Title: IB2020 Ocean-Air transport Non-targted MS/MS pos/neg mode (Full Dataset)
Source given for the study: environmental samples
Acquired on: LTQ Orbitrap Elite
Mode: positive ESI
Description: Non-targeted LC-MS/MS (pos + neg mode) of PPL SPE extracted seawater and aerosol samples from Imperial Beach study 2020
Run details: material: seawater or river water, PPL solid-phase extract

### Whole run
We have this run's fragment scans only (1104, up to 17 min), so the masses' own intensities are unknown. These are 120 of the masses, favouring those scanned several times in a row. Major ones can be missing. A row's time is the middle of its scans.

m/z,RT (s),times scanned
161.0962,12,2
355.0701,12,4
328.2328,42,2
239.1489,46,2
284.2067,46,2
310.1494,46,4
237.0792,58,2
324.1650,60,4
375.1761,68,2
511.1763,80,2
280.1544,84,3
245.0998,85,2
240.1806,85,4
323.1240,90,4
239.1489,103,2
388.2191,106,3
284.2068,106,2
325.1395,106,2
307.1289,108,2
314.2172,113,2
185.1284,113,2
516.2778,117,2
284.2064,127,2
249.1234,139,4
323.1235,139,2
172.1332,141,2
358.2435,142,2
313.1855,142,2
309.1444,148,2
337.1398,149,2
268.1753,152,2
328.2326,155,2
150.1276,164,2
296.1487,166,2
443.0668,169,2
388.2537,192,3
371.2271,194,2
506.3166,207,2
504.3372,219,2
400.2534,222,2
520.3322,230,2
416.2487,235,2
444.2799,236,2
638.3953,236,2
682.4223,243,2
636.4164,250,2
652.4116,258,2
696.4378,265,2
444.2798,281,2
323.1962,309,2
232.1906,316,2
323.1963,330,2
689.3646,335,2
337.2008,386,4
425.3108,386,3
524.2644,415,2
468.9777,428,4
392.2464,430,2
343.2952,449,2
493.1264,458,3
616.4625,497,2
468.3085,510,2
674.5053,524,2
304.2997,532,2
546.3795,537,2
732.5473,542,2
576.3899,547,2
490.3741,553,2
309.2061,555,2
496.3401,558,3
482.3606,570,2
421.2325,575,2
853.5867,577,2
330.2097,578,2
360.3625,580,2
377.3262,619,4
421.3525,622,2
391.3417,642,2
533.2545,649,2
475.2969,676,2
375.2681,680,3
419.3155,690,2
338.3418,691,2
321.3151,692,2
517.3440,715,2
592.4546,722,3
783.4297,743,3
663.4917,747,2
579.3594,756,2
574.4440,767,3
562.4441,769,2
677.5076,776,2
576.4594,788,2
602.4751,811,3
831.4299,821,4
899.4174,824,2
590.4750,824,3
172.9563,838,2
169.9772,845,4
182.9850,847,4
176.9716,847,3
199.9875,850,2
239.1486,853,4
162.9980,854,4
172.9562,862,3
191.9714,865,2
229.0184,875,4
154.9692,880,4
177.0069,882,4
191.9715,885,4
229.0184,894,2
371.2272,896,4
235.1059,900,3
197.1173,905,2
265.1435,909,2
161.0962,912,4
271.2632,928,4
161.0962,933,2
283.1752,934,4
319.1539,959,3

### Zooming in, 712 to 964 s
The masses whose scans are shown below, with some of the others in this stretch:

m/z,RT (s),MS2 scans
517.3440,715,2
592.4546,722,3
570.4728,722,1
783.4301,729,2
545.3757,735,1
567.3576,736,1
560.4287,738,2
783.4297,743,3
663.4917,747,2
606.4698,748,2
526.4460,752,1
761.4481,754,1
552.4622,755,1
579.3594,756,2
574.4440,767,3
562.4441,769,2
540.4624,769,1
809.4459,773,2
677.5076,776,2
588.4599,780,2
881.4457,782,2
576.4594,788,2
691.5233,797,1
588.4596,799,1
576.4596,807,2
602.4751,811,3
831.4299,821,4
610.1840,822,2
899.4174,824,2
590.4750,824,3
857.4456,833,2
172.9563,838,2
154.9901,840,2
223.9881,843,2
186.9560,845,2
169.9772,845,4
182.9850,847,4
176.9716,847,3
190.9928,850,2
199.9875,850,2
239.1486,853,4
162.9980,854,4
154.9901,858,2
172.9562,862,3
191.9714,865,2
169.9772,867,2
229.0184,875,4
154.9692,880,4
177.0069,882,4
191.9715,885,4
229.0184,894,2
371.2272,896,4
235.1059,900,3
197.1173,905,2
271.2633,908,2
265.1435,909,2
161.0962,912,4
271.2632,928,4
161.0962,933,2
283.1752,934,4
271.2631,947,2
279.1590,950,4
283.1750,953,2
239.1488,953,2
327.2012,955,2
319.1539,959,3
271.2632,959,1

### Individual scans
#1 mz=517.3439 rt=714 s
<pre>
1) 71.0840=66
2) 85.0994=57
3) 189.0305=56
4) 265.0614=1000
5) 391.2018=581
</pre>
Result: Ion formula probably C31H50O4P+. Class: Organic phosphoric acids and derivatives.
Annotated peaks: 189.0305 C7H10O4P+ | 265.0614 C13H14O4P+ | 391.2018 C22H32O4P+

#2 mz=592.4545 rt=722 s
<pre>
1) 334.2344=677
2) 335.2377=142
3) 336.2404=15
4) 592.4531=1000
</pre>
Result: Likely formula C33H63NO6 ([M+Na]+, ion C33H63NNaO6+). Class: Carboxylic acids and derivatives.
Annotated peaks: 334.2344 C18H33NNaO3+ | 592.4531 C33H63NNaO6+ (precursor)
Candidates for C33H63NO6 [M+Na]+, with the chance of each: CC(C)CCCCCCCCCCC(CC(=O)NCC(=O)O)OC(=O)CC(O)CCCCCCCCCC(C)C (in silico) (12%) | COC(=O)CNC(=O)CC(CCCCCCCCCC(C)C)OC(=O)CC(O)CCCCCCCCCC(C)C (in silico) (5%) | none of these (83%)

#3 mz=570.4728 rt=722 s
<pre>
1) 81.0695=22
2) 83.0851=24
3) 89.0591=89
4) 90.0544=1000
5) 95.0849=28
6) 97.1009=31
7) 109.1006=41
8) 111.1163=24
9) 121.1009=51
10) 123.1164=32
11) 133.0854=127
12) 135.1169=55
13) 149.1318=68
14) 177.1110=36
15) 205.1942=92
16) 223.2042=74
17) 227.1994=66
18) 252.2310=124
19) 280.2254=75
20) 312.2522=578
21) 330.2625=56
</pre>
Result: Comes out with scan 2, and together they fit one molecule, C33H63NO6, as [M+Na]+ there and [M+H]+ here. That would make the ion C33H64NO6+.
Annotated peaks: 109.1006 C8H13+ | 121.1009 C9H13+ | 135.1169 C10H15+ | 149.1318 C11H17+ | 205.1942 C15H25+ | 223.2042 C15H27O+ | 227.1994 C14H27O2+ | 252.2310 C16H30NO+ | 280.2254 C17H30NO2+ | 312.2522 C18H34NO3+ | 330.2625 C18H36NO4+

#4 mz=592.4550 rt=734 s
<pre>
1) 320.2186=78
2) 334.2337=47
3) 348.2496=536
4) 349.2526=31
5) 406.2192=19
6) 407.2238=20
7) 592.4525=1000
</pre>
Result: Likely formula C33H63NO6 ([M+Na]+, ion C33H63NNaO6+). This scan alone may not settle the call.
Annotated peaks: 320.2186 C17H31NNaO3+ | 334.2337 C18H33NNaO3+ | 348.2496 C19H35NNaO3+ | 592.4525 C33H63NNaO6+ (precursor)
Candidates for C33H63NO6 [M+Na]+, with the chance of each: CC(C)CCCCCCCCCCC(CC(=O)NCC(=O)O)OC(=O)CC(O)CCCCCCCCCC(C)C (in silico) (9%) | COC(=O)CNC(=O)CC(CCCCCCCCCC(C)C)OC(=O)CC(O)CCCCCCCCCC(C)C (in silico) (3%) | none of these (88%)

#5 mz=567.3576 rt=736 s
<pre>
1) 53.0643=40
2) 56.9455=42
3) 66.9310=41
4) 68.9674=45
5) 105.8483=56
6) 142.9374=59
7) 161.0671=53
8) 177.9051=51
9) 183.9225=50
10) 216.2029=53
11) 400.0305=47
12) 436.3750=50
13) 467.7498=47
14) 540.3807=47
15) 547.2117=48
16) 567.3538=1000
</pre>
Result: Ion formula probably C33H53NaO4P+. This ion alone may not settle the call.

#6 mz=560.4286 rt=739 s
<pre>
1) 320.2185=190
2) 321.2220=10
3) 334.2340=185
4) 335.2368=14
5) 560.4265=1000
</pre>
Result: Likely formula C32H59NO5 ([M+Na]+, ion C32H59NNaO5+). Class: Carboxylic acids and derivatives.
Annotated peaks: 320.2185 C17H31NNaO3+ | 334.2340 C18H33NNaO3+ | 560.4265 C32H59NNaO5+ (precursor)
Candidates for C32H59NO5 [M+Na]+, with the chance of each: 2-[8-[(Z)-tetradec-9-enoyl]oxyhexadecanoylamino]acetic acid, CCCCC=CCCCCCCCC(=O)OC(CCCCCCCC)CCCCCCC(=O)NCC(=O)O (25%) | CC(C)CCCCCCC=CCCC(=O)OC(CCCCCCCCCCC(C)C)CC(=O)NCC(=O)O (in silico) (5%) | none of these (70%)

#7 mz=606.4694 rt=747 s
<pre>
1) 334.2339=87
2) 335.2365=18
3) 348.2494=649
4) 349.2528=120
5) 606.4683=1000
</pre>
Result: Ion formula probably C34H65NNaO6+.
Annotated peaks: 334.2339 C18H33NNaO3+ | 348.2494 C19H35NNaO3+ | 606.4683 C34H65NNaO6+ (precursor)

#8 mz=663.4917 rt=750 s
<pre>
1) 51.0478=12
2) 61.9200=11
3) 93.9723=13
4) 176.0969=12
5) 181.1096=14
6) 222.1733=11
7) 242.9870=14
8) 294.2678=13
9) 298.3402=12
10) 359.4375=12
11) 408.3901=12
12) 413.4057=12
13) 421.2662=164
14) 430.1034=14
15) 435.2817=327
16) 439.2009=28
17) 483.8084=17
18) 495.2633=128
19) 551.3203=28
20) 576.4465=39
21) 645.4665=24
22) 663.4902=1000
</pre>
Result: Likely formula C36H68N2O7 ([M+Na]+, ion C36H68N2NaO7+). Class: Carboxylic acids and derivatives.
Annotated peaks: 421.2662 C21H38N2NaO5+ | 435.2817 C22H40N2NaO5+ | 663.4902 C36H68N2NaO7+ (precursor)
Candidates for C36H68N2O7 [M+Na]+, with the chance of each: CC(C)CCCCCCCCCCCC(=O)OC(CCCCCCCCCCC(C)C)CC(=O)NCC(=O)NC(CO)C(=O)O (22%) | CC(C)CCCCCCCCCCCC(CC(=O)NCC(=O)NC(CO)C(=O)O)OC(=O)CCCCCCCCCCC(C)C (in silico) (13%) | CCCCCCCCCCCCCC(=O)OC(CCCCCCCC)CCCCCCCC(=O)NCC(=O)NC(CO)C(=O)O (8%) | Topostin D (D640), CCCCCCCCCCCCCC(CC(=O)NCC(=O)NC(CO)C(=O)O)OC(=O)CCCCCCCCCCCC(C)C (5%) | none of these (52%)

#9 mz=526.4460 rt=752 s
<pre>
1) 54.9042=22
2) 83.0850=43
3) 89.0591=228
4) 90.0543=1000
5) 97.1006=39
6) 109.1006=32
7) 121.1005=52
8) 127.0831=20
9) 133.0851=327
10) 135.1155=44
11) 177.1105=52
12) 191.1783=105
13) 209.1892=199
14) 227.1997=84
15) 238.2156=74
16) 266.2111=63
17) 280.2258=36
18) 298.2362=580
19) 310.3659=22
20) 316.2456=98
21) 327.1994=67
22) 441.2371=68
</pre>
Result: Likely formula C31H59NO5 ([M+H]+, ion C31H60NO5+). Class: Carboxylic acids and derivatives.
Annotated peaks: 83.0850 C6H11+ | 90.0543 C3H8NO2+ | 121.1005 C9H13+ | 135.1155 C10H15+ | 191.1783 C14H23+ | 209.1892 C14H25O+ | 227.1997 C14H27O2+ | 238.2156 C15H28NO+ | 266.2111 C16H28NO2+ | 298.2362 C17H32NO3+

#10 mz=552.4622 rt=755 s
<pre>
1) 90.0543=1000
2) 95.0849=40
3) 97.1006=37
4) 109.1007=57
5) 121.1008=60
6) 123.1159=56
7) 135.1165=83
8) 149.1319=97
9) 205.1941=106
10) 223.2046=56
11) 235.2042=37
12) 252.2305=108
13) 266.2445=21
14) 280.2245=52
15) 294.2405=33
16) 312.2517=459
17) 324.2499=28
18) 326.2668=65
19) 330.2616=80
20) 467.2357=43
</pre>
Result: Likely formula C33H61NO5 ([M+H]+, ion C33H62NO5+). Class: Carboxylic acids and derivatives.
Annotated peaks: 90.0543 C3H8NO2+ | 109.1007 C8H13+ | 121.1008 C9H13+ | 123.1159 C9H15+ | 135.1165 C10H15+ | 149.1319 C11H17+ | 205.1941 C15H25+ | 223.2046 C15H27O+ | 252.2305 C16H30NO+ | 312.2517 C18H34NO3+ | 326.2668 C19H36NO3+ | 330.2616 C18H36NO4+
Candidates for C33H61NO5 [M+H]+, with the chance of each: COC(=O)CNC(=O)CC(CCCCCCCCCC(C)C)OC(=O)CCC=CCCCCCCCC(C)C (in silico) (15%) | none of these (85%)

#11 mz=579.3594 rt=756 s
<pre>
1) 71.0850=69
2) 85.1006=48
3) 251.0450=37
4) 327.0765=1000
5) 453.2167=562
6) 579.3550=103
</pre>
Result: Likely formula C36H51O4P ([M+H]+, ion C36H52O4P+). Class: Organic phosphoric acids and derivatives.
Annotated peaks: 71.0850 C5H11+ | 85.1006 C6H13+ | 327.0765 C18H16O4P+ | 453.2167 C27H34O4P+ | 579.3550 C36H52O4P+ (precursor)
Candidates for C36H51O4P [M+H]+, with the chance of each: bis(4-nonylphenyl) phenyl phosphate, CCCCCCCCCc1ccc(OP(=O)(Oc2ccccc2)Oc2ccc(CCCCCCCCC)cc2)cc1 (5%) | bis(2-nonylphenyl) phenyl phosphate, CCCCCCCCCc1ccccc1OP(=O)(Oc1ccccc1)Oc1ccccc1CCCCCCCCC (5%) | none of these (90%)

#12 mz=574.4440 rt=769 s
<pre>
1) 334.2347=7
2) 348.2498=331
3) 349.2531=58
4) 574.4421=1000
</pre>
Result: [M+Na]+ of C33H61NO5; a weak lead is CCCCC=CCCCCCCCC(=O)OC(CCCCCCCC)CCCCCCCC(=O)NCC(=O)O or something close to it. Class: Carboxylic acids and derivatives.
Annotated peaks: 348.2498 C19H35NNaO3+ | 574.4421 C33H61NNaO5+ (precursor)
Candidates for C33H61NO5 [M+Na]+, with the chance of each: CCCCC=CCCCCCCCC(=O)OC(CCCCCCCC)CCCCCCCC(=O)NCC(=O)O (20%) | CC(C)CCCCCCC=CCCC(=O)OC(CCCCCCCCCCCC(C)C)CC(=O)NCC(=O)O (in silico) (8%) | none of these (72%)

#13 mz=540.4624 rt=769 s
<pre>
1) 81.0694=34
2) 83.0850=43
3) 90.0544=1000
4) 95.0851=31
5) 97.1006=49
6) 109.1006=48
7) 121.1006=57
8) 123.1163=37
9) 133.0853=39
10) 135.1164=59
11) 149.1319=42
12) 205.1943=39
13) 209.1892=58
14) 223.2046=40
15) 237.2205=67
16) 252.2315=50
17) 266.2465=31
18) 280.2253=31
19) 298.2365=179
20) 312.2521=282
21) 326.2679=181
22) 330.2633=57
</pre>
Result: The ion is C32H62NO5+. Class: Carboxylic acids and derivatives.
Annotated peaks: 83.0850 C6H11+ | 90.0544 C3H8NO2+ | 97.1006 C7H13+ | 109.1006 C8H13+ | 121.1006 C9H13+ | 135.1164 C10H15+ | 149.1319 C11H17+ | 209.1892 C14H25O+ | 237.2205 C16H29O+ | 252.2315 C16H30NO+ | 298.2365 C17H32NO3+ | 312.2521 C18H34NO3+ | 326.2679 C19H36NO3+ | 330.2633 C18H36NO4+

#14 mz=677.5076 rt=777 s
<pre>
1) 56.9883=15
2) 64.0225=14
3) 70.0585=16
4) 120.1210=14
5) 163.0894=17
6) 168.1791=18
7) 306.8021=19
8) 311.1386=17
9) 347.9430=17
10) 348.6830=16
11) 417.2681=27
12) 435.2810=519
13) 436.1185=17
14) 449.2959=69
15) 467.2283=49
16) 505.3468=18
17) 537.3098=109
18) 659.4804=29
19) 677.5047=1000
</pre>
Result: [M+Na]+ of C37H70N2O7; a weak lead is CCCC(C)CCCCCCCCCC(CC(=O)NCC(=O)NC(CO)C(=O)O)OC(=O)CCCCCCCCCCCC(C)C or something close to it.
Annotated peaks: 435.2810 C22H40N2NaO5+ | 449.2959 C23H42N2NaO5+ | 677.5047 C37H70N2NaO7+ (precursor)

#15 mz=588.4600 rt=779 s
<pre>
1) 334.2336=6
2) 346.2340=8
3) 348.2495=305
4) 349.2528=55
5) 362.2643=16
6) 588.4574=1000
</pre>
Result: Likely formula C34H63NO5 ([M+Na]+, ion C34H63NNaO5+).
Annotated peaks: 348.2495 C19H35NNaO3+ | 362.2643 C20H37NNaO3+ | 588.4574 C34H63NNaO5+ (precursor)

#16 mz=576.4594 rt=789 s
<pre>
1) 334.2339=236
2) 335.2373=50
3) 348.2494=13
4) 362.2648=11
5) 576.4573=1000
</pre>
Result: Likely formula C33H63NO5 ([M+Na]+, ion C33H63NNaO5+).
Annotated peaks: 334.2339 C18H33NNaO3+ | 348.2494 C19H35NNaO3+ | 362.2648 C20H37NNaO3+ | 576.4573 C33H63NNaO5+ (precursor)
Candidates for C33H63NO5 [M+Na]+, with the chance of each: Topostin B-553, CCCCCCCCCCCCCC(CC(=O)NCC(=O)O)OC(=O)CCCCCCCCCCCC(C)C (29%) | NAGly 15:0/16:0, CCCCCCCCCCCCCCC(=O)OC(CCCCCCCC)CCCCCCC(=O)NCC(=O)O (26%) | CC(C)CCCCCCCCCCCC(=O)OC(CCCCCCCCCCC(C)C)CC(=O)NCC(=O)O (8%) | CC(C)CCCCCCCCCCCC(CC(=O)NCC(=O)O)OC(=O)CCCCCCCCCCC(C)C (5%) | none of these (32%)

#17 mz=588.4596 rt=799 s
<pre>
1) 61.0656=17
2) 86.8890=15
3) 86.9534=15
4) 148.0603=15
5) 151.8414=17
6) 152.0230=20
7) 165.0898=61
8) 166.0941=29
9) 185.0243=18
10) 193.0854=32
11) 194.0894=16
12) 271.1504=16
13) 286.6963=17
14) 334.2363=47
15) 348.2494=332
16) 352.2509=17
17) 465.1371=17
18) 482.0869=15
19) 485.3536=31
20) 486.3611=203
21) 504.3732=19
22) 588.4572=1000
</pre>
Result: Likely formula C34H63NO5 ([M+Na]+, ion C34H63NNaO5+). Class: Carboxylic acids and derivatives. This scan alone may not settle the call.
Annotated peaks: 148.0603 C5H10NO4+ | 165.0898 C10H13O2+ | 193.0854 C11H13O3+ | 271.1504 C12H24NaO5+ | 334.2363 C20H32NO3+ | 348.2494 C19H35NNaO3+ | 588.4572 C34H63NNaO5+ (precursor)
Candidates for C34H63NO5 [M+Na]+, with the chance of each: CC(C)CCCCCCCC=CCCC(=O)OC(CCCCCCCCCCCC(C)C)CC(=O)NCC(=O)O (28%) | CCCCCC=CCCCCCCCC(=O)OC(CCCCCCCC)CCCCCCCC(=O)NCC(=O)O (13%) | 2-[9-[(Z)-tetradec-9-enoyl]oxyoctadecanoylamino]acetic acid, CCCCC=CCCCCCCCC(=O)OC(CCCCCCCCC)CCCCCCCC(=O)NCC(=O)O (3%) | none of these (56%)

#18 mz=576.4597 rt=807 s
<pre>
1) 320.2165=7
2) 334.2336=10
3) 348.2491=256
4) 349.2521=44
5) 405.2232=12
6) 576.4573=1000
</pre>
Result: Likely formula C33H63NO5 ([M+Na]+, ion C33H63NNaO5+). Class: Carboxylic acids and derivatives.
Annotated peaks: 348.2491 C19H35NNaO3+ | 576.4573 C33H63NNaO5+ (precursor)
Candidates for C33H63NO5 [M+Na]+, with the chance of each: CC(C)CCCCCCCCCCCC(CC(=O)NCC(=O)O)OC(=O)CCCCCCCCCCC(C)C (19%) | 2-(9-tetradecanoyloxyheptadecanoylamino)acetic acid, CCCCCCCCCCCCCC(=O)OC(CCCCCCCC)CCCCCCCC(=O)NCC(=O)O (9%) | CCCCCCCCCCCCCC(=O)OC(CCCCCCCCCCCC(C)C)CC(=O)NCC(=O)O (4%) | none of these (68%)

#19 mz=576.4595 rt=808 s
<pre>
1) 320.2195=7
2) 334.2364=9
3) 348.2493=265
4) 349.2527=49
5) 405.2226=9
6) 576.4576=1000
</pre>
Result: Likely formula C33H63NO5 ([M+Na]+, ion C33H63NNaO5+). Class: Carboxylic acids and derivatives.
Annotated peaks: 348.2493 C19H35NNaO3+ | 576.4576 C33H63NNaO5+ (precursor)
Candidates for C33H63NO5 [M+Na]+, with the chance of each: CC(C)CCCCCCCCCCCC(CC(=O)NCC(=O)O)OC(=O)CCCCCCCCCCC(C)C (19%) | 2-(9-tetradecanoyloxyheptadecanoylamino)acetic acid, CCCCCCCCCCCCCC(=O)OC(CCCCCCCC)CCCCCCCC(=O)NCC(=O)O (9%) | CCCCCCCCCCCCCC(=O)OC(CCCCCCCCCCCC(C)C)CC(=O)NCC(=O)O (4%) | none of these (68%)

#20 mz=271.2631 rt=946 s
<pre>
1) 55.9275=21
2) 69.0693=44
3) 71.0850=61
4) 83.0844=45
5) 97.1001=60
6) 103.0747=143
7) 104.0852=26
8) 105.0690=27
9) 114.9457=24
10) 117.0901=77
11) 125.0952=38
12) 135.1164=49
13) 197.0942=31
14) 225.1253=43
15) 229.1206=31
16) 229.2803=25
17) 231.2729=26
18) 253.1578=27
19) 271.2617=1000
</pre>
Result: Likely formula C17H34O2 ([M+H]+, ion C17H35O2+).
Annotated peaks: 69.0693 C5H9+ | 71.0850 C5H11+ | 83.0844 C6H11+ | 97.1001 C7H13+ | 103.0747 C5H11O2+ | 117.0901 C6H13O2+ | 125.0952 C8H13O+ | 135.1164 C10H15+ | 271.2617 C17H35O2+ (precursor)
Candidates for C17H34O2 [M+H]+, with the chance of each: Methyl hexadecanoate, CCCCCCCCCCCCCCCC(=O)OC (34%) | none of these (66%)

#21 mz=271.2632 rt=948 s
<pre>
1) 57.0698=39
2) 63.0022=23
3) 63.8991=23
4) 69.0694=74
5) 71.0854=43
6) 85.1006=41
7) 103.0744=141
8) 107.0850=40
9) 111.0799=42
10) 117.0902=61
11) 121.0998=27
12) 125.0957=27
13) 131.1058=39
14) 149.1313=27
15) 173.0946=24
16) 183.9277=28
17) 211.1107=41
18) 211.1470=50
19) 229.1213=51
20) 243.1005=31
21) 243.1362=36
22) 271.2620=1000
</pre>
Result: Likely formula C17H34O2 ([M+H]+, ion C17H35O2+).
Annotated peaks: 57.0698 C4H9+ | 69.0694 C5H9+ | 71.0854 C5H11+ | 85.1006 C6H13+ | 103.0744 C5H11O2+ | 107.0850 C8H11+ | 111.0799 C7H11O+ | 117.0902 C6H13O2+ | 121.0998 C9H13+ | 125.0957 C8H13O+ | 131.1058 C7H15O2+ | 149.1313 C11H17+ | 271.2620 C17H35O2+ (precursor)
Candidates for C17H34O2 [M+H]+, with the chance of each: Ethyl pentadecanoate, CCCCCCCCCCCCCCC(=O)OCC (8%) | Methyl hexadecanoate, CCCCCCCCCCCCCCCC(=O)OC (4%) | none of these (88%)

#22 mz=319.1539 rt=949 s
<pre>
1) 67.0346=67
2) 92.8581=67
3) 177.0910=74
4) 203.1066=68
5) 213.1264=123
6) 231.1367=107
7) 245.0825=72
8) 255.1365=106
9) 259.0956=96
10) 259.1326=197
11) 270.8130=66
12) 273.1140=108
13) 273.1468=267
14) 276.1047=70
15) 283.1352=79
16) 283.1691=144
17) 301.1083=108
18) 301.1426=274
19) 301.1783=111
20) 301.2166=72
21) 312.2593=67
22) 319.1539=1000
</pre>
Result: The ion is C18H23O5+.

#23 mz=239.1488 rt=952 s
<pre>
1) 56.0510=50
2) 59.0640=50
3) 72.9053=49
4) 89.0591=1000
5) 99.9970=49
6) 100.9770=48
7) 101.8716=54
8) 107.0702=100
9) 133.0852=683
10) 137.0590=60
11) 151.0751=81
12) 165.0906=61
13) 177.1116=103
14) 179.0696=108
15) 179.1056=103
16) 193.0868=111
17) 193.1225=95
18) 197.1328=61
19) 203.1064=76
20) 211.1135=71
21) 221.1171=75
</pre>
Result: Tentative formulas, best first: C10H23O6+ 0.82. If right, neutral C10H22O6, [M+H]+. If C10H23O6+: assigned ions: 177.1116 C8H17O4+, 151.0751 C9H11O2+, 137.0590 C8H9O2+, 133.0852 C6H13O3+, 107.0702 C4H11O3+, 89.0591 C4H9O2+.

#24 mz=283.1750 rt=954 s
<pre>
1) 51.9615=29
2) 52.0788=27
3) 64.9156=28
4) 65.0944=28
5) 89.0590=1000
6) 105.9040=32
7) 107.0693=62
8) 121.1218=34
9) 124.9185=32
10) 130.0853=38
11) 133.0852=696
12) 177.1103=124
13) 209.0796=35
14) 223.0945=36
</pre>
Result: Tentatively Hexaethylene glycol, OCCOCCOCCOCCOCCOCCO (C12H26O7, [M+H]+). Class: Organooxygen compounds. This scan alone may not settle the call.
Annotated peaks: 89.0590 C4H9O2+ | 107.0693 C4H11O3+ | 133.0852 C6H13O3+
Candidates for C12H26O7 [M+H]+, with the chance of each: Hexaethylene glycol, OCCOCCOCCOCCOCCOCCO (52%) | none of these (48%)

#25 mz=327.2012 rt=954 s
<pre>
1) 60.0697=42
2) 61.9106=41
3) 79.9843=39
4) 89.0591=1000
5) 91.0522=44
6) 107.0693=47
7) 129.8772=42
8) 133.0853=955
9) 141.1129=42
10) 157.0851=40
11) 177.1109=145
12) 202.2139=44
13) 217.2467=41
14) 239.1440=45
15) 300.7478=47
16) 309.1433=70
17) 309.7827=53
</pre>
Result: [M+H]+ of C14H30O8; probably heptaethylene glycol, OCCOCCOCCOCCOCCOCCOCCO or a near isomer.
Annotated peaks: 89.0591 C4H9O2+ | 107.0693 C4H11O3+ | 133.0853 C6H13O3+ | 157.0851 C8H13O3+ | 177.1109 C8H17O4+
Candidates for C14H30O8 [M+H]+, with the chance of each: heptaethylene glycol, OCCOCCOCCOCCOCCOCCOCCO (43%) | none of these (57%)

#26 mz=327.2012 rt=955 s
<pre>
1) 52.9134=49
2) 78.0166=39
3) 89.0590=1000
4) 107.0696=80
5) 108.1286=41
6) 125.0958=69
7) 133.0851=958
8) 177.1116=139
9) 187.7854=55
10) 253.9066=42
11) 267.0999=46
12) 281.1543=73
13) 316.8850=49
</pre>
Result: Tentatively heptaethylene glycol, OCCOCCOCCOCCOCCOCCOCCO (C14H30O8, [M+H]+). Class: Organooxygen compounds.
Annotated peaks: 89.0590 C4H9O2+ | 107.0696 C4H11O3+ | 125.0958 C8H13O+ | 133.0851 C6H13O3+ | 177.1116 C8H17O4+
Candidates for C14H30O8 [M+H]+, with the chance of each: heptaethylene glycol, OCCOCCOCCOCCOCCOCCOCCO (54%) | none of these (46%)

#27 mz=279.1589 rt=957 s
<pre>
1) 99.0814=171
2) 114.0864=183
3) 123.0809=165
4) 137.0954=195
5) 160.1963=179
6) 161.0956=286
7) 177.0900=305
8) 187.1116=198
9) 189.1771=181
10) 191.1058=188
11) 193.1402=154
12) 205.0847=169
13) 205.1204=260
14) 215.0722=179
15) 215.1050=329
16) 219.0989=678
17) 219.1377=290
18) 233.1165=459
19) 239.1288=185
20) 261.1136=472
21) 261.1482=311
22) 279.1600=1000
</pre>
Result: The ion is C16H23O4+.
Annotated peaks: 123.0809 C8H11O+ | 137.0954 C9H13O+ | 161.0956 C11H13O+ | 177.0900 C11H13O2+ | 187.1116 C13H15O+ loss of C3H8O3 | 191.1058 C12H15O2+ loss of C4H8O2 | 205.0847 C12H13O3+ loss of C4H10O | 215.1050 C14H15O2+ | 219.1377 C14H19O2+ loss of C2H4O2 | 233.1165 C14H17O3+ loss of C2H6O | 261.1482 C16H21O3+ loss of H2O | 279.1600 C16H23O4+ (precursor)
Candidates for C16H22O4 [M+H]+, with the chance of each: CC(C)c1cc2c(cc1CCCC(=O)O)OCCCO2 (9%) | Propofol hemisuccinate, CC(C)c1cccc(C(C)C)c1OC(=O)CCC(=O)O (3%) | none of these (88%)

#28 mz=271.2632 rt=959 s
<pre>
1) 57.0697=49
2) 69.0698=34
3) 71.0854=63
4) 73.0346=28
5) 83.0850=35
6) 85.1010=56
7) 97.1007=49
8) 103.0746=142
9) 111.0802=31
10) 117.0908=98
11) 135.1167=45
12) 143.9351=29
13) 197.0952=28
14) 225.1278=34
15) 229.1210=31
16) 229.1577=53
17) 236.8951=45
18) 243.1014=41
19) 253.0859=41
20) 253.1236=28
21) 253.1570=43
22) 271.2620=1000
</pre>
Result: The ion is C17H35O2+.
Annotated peaks: 57.0697 C4H9+ | 69.0698 C5H9+ | 71.0854 C5H11+ | 83.0850 C6H11+ | 85.1010 C6H13+ | 97.1007 C7H13+ | 103.0746 C5H11O2+ | 111.0802 C7H11O+ | 117.0908 C6H13O2+ | 135.1167 C10H15+ | 271.2620 C17H35O2+ (precursor)
Candidates for C17H34O2 [M+H]+, with the chance of each: Methyl hexadecanoate, CCCCCCCCCCCCCCCC(=O)OC (10%) | Pentadecyl acetate, CCCCCCCCCCCCCCCOC(C)=O (4%) | none of these (86%)

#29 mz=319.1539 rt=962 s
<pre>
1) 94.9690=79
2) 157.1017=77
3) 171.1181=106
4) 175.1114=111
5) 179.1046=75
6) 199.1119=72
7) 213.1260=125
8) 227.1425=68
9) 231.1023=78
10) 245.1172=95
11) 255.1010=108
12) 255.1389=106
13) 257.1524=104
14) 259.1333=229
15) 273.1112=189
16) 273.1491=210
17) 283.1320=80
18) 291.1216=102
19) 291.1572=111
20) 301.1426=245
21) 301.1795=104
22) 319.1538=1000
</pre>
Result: The ion is C18H23O5+.

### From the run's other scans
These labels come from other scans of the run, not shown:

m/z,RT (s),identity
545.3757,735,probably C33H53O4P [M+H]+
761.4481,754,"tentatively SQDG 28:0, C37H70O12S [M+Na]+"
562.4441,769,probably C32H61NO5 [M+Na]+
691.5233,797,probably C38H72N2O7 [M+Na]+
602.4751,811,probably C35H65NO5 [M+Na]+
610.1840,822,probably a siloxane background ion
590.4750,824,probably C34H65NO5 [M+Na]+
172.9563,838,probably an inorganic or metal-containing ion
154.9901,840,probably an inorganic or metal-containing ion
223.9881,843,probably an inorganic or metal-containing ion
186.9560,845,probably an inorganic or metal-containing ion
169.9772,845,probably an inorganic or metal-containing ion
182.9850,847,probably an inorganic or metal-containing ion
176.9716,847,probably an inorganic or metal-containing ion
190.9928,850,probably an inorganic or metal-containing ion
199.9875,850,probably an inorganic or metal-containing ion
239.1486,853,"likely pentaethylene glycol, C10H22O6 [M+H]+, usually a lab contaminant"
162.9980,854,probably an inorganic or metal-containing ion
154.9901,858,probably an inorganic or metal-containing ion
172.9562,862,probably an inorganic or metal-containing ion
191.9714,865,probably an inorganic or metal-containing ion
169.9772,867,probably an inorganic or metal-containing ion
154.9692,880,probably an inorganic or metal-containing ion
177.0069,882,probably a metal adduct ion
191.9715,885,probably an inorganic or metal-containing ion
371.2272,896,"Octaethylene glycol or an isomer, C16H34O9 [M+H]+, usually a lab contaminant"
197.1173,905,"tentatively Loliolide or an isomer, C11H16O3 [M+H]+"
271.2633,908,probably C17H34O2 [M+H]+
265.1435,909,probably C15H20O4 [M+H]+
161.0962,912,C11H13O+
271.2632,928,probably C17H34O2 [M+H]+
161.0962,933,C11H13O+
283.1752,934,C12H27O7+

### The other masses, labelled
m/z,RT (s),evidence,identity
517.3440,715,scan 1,tentatively C31H50O4P+
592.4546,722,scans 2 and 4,probably C33H63NO6 [M+Na]+
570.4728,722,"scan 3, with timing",probably [M+H]+ of the molecule that gives 592.4546 (C33H63NO6)
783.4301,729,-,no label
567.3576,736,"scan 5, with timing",probably [M+Na]+ of the molecule that gives 545.3757 (C33H53O4P)
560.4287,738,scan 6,probably C32H59NO5 [M+Na]+
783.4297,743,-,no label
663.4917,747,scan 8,probably C36H68N2O7 [M+Na]+
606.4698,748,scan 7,tentatively C34H65NNaO6+
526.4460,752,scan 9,probably C31H59NO5 [M+H]+
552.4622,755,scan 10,probably C33H61NO5 [M+H]+
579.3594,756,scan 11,probably C36H51O4P [M+H]+
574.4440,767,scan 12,"tentatively CCCCC=CCCCCCCCC(=O)OC(CCCCCCCC)CCCCCCCC(=O)NCC(=O)O or an isomer, C33H61NO5 [M+Na]+"
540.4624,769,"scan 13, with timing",probably [M+H]+ of the molecule that gives 562.4441 (C32H61NO5)
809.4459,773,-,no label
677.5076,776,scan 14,"tentatively CCCC(C)CCCCCCCCCC(CC(=O)NCC(=O)NC(CO)C(=O)O)OC(=O)CCCCCCCCCCCC(C)C or an isomer, C37H70N2O7 [M+Na]+"
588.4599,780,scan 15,probably C34H63NO5 [M+Na]+
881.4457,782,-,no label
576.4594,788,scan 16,probably C33H63NO5 [M+Na]+
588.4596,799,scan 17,probably C34H63NO5 [M+Na]+
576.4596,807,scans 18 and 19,probably C33H63NO5 [M+Na]+
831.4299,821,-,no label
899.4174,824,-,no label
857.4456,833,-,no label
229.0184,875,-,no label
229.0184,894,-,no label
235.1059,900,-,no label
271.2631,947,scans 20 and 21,probably C17H34O2 [M+H]+
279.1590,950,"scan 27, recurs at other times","C16H23O4+ (perhaps background, or a peak's tail)"
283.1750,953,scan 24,"tentatively Hexaethylene glycol, C12H26O7 [M+H]+, usually a lab contaminant"
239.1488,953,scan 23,no label
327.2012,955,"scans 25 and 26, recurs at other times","likely heptaethylene glycol or an isomer, C14H30O8 [M+H]+, usually a lab contaminant (perhaps background, or a peak's tail)"
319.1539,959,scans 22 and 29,probably C18H23O5+
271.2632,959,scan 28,C17H35O2+

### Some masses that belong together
- At 722 s, 2 masses probably come from one molecule, C33H63NO6: 592.4546 [M+Na]+ and 570.4728 [M+H]+.
- At 735 s, 2 masses probably come from one molecule, C33H53O4P: 545.3757 [M+H]+ and 567.3576 [M+Na]+.
- At 769 s, 2 masses probably come from one molecule, C32H61NO5: 562.4441 [M+Na]+ and 540.4624 [M+H]+.